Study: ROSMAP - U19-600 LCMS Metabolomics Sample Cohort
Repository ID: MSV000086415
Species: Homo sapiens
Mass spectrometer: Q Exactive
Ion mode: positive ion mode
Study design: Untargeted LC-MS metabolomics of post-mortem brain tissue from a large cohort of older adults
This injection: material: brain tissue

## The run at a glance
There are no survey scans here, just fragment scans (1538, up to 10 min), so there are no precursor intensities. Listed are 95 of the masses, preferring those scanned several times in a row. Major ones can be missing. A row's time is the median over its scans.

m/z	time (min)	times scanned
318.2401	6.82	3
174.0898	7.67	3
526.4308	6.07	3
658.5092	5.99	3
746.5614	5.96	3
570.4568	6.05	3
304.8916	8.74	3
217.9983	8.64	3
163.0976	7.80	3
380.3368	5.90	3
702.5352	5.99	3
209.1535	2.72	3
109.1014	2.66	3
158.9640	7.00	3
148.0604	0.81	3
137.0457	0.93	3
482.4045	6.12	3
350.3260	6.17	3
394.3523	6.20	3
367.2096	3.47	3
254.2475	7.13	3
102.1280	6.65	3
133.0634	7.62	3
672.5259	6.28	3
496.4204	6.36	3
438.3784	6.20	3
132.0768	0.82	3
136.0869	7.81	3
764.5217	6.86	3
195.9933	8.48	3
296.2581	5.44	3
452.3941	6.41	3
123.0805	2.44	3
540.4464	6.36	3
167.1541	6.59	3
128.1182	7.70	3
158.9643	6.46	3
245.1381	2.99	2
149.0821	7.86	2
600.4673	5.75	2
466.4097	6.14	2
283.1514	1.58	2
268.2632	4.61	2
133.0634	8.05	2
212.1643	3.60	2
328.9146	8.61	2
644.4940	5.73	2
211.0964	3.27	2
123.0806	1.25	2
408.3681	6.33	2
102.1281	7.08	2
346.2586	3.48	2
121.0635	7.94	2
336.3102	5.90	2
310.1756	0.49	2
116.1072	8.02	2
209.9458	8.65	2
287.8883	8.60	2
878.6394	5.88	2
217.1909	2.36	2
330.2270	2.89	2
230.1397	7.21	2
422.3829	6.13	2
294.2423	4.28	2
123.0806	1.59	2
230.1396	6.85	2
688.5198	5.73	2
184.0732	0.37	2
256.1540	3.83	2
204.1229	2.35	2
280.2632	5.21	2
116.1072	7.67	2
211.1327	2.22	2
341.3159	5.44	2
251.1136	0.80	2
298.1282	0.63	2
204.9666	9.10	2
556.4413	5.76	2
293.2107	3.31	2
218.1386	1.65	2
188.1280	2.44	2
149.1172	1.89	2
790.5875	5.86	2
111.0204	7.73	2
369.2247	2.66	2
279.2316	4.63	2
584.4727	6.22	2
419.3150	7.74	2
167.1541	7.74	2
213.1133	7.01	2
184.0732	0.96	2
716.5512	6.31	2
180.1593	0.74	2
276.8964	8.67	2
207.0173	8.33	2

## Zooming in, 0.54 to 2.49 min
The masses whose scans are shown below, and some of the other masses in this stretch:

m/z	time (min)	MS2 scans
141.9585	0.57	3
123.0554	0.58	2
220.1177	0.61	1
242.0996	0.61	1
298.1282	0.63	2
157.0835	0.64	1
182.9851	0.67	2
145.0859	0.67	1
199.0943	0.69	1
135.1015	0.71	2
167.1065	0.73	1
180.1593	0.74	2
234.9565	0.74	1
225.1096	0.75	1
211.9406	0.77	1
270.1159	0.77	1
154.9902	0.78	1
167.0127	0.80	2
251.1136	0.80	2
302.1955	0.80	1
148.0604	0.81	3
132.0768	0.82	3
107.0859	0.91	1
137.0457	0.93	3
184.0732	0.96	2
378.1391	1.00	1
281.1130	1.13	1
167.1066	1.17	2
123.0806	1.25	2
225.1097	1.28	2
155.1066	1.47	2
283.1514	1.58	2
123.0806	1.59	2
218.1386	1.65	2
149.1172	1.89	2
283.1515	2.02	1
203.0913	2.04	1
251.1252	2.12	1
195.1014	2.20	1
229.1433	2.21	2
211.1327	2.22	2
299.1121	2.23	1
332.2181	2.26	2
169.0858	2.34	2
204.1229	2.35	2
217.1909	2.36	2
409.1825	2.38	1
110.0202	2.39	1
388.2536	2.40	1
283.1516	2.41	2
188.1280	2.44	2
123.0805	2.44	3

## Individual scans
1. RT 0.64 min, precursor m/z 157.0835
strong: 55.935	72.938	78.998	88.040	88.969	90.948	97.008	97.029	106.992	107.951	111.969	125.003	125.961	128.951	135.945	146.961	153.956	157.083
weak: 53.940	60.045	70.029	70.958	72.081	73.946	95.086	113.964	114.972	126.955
The ion is C6H14NaO3+. This ion alone may not settle the call. Some main peaks are unassigned, so the spectrum may be mixed.

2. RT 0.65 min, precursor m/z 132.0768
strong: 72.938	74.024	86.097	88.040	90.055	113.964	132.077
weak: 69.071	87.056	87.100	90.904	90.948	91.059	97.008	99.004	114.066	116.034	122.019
Likely Creatine, CN(CC(=O)O)C(=N)N (C4H9N3O2, [M+H]+). Class: Carboxylic acids and derivatives.
Fragment ions:
- m/z 132.077 C4H10N3O2+ precursor
- m/z 90.055 C3H8NO2+ (CH2N2 lost)
- m/z 88.040 C3H6NO2+ (CH4N2 lost)
- m/z 74.024 C2H4NO2+ (C2H6N2 lost)
Possible structures for C4H9N3O2 [M+H]+ (probability):
- Creatine, CN(CC(=O)O)C(=N)N 84%
- not listed 16%

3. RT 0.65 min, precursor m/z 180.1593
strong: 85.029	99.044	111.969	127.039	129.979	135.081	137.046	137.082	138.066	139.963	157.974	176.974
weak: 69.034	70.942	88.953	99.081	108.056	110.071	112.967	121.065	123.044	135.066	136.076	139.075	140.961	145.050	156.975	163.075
Reads as inorganic or metal-containing ion. This scan alone may not settle the call.

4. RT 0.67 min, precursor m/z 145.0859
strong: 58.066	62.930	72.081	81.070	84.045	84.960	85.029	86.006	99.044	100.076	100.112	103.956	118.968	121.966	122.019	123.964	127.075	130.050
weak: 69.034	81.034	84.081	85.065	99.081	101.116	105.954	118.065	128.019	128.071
Likely formula C7H12O3 ([M+H]+, ion C7H13O3+). Some main peaks are unassigned, so the spectrum may be mixed.

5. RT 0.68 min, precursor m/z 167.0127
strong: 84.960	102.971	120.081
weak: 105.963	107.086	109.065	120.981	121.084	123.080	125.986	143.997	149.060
Probably not a sample metabolite as such: calcium adduct ion, CaC5H7N2O2+.

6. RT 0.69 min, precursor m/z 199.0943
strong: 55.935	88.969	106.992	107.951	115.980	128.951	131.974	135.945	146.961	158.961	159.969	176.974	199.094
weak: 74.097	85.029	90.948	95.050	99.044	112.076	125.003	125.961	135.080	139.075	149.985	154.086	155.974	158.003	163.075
Formula: undetermined. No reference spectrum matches.

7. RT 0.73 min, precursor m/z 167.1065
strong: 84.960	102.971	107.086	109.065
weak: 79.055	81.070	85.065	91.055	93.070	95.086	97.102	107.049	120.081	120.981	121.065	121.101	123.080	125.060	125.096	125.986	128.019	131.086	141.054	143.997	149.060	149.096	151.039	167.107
Likely formula C10H14O2 ([M+H]+, ion C10H15O2+). Some main peaks are unassigned, so the spectrum may be mixed.

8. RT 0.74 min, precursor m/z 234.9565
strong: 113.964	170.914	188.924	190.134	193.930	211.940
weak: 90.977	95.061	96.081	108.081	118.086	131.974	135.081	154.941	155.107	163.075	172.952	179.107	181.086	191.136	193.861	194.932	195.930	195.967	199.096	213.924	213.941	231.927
Reads as inorganic or metal-containing ion.

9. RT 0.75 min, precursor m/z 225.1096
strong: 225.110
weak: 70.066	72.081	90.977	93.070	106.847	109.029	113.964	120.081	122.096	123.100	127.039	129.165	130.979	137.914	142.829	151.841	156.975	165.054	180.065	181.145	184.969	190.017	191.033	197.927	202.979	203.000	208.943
Fragments with one fitting formula: 122.096 C8H12N+, 120.081 C8H10N+. Formula: undetermined. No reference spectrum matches.

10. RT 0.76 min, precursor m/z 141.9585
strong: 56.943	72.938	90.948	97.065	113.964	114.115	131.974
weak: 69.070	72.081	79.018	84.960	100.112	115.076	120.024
Reads as inorganic or metal-containing ion.

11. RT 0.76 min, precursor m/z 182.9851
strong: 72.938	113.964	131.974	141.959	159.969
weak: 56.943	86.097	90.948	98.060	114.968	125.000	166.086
Reads as inorganic or metal-containing ion.

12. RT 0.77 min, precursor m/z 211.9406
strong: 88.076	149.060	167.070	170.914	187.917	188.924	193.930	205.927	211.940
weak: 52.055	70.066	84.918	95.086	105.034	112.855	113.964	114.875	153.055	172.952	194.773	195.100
Reads as inorganic or metal-containing ion.

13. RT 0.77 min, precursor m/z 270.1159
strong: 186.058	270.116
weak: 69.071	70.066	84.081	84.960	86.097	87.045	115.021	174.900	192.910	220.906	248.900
Fragments with one fitting formula: 87.045 C4H7O2+, 86.097 C5H12N+, 84.081 C5H10N+. Formula: undetermined. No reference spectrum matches.

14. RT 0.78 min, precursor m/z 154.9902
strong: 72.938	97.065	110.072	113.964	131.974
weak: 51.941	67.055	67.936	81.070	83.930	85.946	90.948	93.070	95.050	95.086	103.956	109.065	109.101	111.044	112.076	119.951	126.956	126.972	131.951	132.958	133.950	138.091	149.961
Probably not a sample metabolite as such: iron adduct ion, FeC4H7N2O+.

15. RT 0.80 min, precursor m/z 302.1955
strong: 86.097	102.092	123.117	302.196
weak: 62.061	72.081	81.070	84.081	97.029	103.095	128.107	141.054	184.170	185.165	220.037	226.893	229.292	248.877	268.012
[M+H]+ of C15H27NO5; best candidate, uncertain: CC1(C)CC(OC(=O)CCC(=O)O)CC(C)(C)N1CCO.
Fragment ions:
- m/z 302.196 C15H28NO5+ precursor
- m/z 123.117 C9H15+ (C6H13NO5 lost)
- m/z 102.092 C5H12NO+
- m/z 86.097 C5H12N+
- m/z 84.081 C5H10N+
- m/z 81.070 C6H9+
- m/z 72.081 C4H10N+
- m/z 62.061 C2H8NO+
Possible structures for C15H27NO5 [M+H]+ (probability):
- CC1(C)CC(OC(=O)CCC(=O)O)CC(C)(C)N1CCO 63%
- CC1(C)CC(O)CC(C)(C)N1CCOC(=O)CCC(=O)O 5%
- CCON1C(C)(C)CC(OC(=O)CCC(=O)O)CC1(C)C 4%
- CC(O)N1C(C)(C)CC(OC(=O)CCC(=O)O)CC1(C)C 3%
- not listed 25%

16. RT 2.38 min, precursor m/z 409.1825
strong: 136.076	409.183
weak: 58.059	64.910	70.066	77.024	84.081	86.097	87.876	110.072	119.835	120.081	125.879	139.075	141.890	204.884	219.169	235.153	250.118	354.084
Fragments with one fitting formula: 139.075 C8H11O2+, 136.076 C8H10NO+, 120.081 C8H10N+, 110.072 C5H8N3+, 86.097 C5H12N+, 84.081 C5H10N+. Formula: undetermined. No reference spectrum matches.

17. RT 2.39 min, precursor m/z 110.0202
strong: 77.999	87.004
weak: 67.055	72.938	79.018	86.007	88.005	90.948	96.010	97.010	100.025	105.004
Reads as inorganic or metal-containing ion. This scan alone may not settle the call.

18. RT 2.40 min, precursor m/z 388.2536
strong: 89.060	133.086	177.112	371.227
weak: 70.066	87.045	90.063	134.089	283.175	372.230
Likely Octaethylene glycol, OCCOCCOCCOCCOCCOCCOCCOCCO (C16H34O9, [M+NH4]+). Class: Organooxygen compounds.
Fragment ions:
- m/z 177.112 C8H17O4+ (piece *CCOCCOCCOCCO)
- m/z 133.086 C6H13O3+ (piece *CCOCCOCCO)
- m/z 89.060 C4H9O2+ (piece *CCOCCO)
Possible structures for C16H34O9 [M+NH4]+ (probability):
- Octaethylene glycol, OCCOCCOCCOCCOCCOCCOCCOCCO 90%
- not listed 10%

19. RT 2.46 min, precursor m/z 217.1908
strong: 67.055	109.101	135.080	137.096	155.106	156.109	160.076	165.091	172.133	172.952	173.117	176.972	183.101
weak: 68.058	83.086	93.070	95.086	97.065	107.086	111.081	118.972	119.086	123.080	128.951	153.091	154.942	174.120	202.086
Tentative composition C11H25N2O2+. The call may need more than this one scan. Some main peaks are unassigned, so the spectrum may be mixed.

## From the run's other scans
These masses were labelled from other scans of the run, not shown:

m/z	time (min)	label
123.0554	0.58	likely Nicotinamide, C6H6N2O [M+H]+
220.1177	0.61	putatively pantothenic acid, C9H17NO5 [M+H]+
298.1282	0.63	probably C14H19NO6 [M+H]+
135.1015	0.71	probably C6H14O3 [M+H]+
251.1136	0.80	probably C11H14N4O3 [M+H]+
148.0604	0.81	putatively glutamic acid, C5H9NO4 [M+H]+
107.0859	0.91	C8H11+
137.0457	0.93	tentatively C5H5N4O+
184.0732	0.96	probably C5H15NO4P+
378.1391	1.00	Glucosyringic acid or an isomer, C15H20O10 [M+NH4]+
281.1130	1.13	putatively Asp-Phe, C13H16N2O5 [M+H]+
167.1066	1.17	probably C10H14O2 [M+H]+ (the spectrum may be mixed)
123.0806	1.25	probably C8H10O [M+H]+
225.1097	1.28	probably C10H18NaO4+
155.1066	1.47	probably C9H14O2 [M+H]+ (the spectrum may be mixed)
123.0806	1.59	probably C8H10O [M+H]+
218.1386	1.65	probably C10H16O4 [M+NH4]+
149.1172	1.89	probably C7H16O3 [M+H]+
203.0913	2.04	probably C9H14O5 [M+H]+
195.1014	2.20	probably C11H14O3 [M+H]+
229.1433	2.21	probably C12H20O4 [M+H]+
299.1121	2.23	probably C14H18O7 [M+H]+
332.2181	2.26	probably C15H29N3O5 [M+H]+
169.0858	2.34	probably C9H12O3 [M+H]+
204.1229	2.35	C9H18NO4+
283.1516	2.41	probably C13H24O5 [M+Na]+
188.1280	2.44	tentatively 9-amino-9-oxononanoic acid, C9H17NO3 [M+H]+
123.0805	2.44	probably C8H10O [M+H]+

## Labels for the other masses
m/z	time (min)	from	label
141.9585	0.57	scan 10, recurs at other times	probably an inorganic or metal-containing ion (perhaps background, or a peak's tail)
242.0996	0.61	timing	probably [M+Na]+ of the molecule that gives 220.1177 (putatively pantothenic acid)
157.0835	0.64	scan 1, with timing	probably [M+Na]+ of the molecule that gives 135.1015 (C6H14O3)
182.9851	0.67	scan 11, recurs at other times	probably an inorganic or metal-containing ion (perhaps background, or a peak's tail)
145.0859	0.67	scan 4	probably C7H12O3 [M+H]+ (the spectrum may be mixed)
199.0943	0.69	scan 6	unassigned
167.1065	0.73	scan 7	probably C10H14O2 [M+H]+ (the spectrum may be mixed)
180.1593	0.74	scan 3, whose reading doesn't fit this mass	unassigned
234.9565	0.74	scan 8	probably an inorganic or metal-containing ion
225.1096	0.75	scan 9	unassigned
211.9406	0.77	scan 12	probably an inorganic or metal-containing ion
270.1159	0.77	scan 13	unassigned
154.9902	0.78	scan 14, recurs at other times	probably an iron adduct ion (perhaps background, or a peak's tail)
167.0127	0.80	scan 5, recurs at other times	probably a calcium adduct ion (perhaps background, or a peak's tail)
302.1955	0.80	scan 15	tentatively CC1(C)CC(OC(=O)CCC(=O)O)CC(C)(C)N1CCO, C15H27NO5 [M+H]+, usually a lab contaminant
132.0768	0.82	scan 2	likely Creatine, C4H9N3O2 [M+H]+
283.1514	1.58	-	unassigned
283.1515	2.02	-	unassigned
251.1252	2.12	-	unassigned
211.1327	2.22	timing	probably [M+H-H2O]+ of the molecule that gives 229.1433 (C12H20O4)
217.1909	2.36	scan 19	tentatively C11H25N2O2+ (the spectrum may be mixed)
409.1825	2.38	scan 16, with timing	probably [M+K]+ of the molecule that gives 388.2536 (likely Octaethylene glycol), usually a lab contaminant
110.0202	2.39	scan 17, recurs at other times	probably an inorganic or metal-containing ion (perhaps background, or a peak's tail)
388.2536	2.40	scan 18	likely Octaethylene glycol, C16H34O9 [M+NH4]+, usually a lab contaminant

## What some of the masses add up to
- At 0.61 min, 2 masses probably come from one molecule, putatively pantothenic acid (C9H17NO5): 220.1177 [M+H]+ and 242.0996 [M+Na]+.
- At 0.71 min, 2 masses probably come from one molecule, C6H14O3: 135.1015 [M+H]+ and 157.0835 [M+Na]+.
- At 2.21 min, 2 masses probably come from one molecule, C12H20O4: 229.1433 [M+H]+ and 211.1327 [M+H-H2O]+.
- At 2.40 min, 2 masses probably come from one molecule, likely Octaethylene glycol (C16H34O9), usually a lab contaminant: 388.2536 [M+NH4]+ and 409.1825 [M+K]+.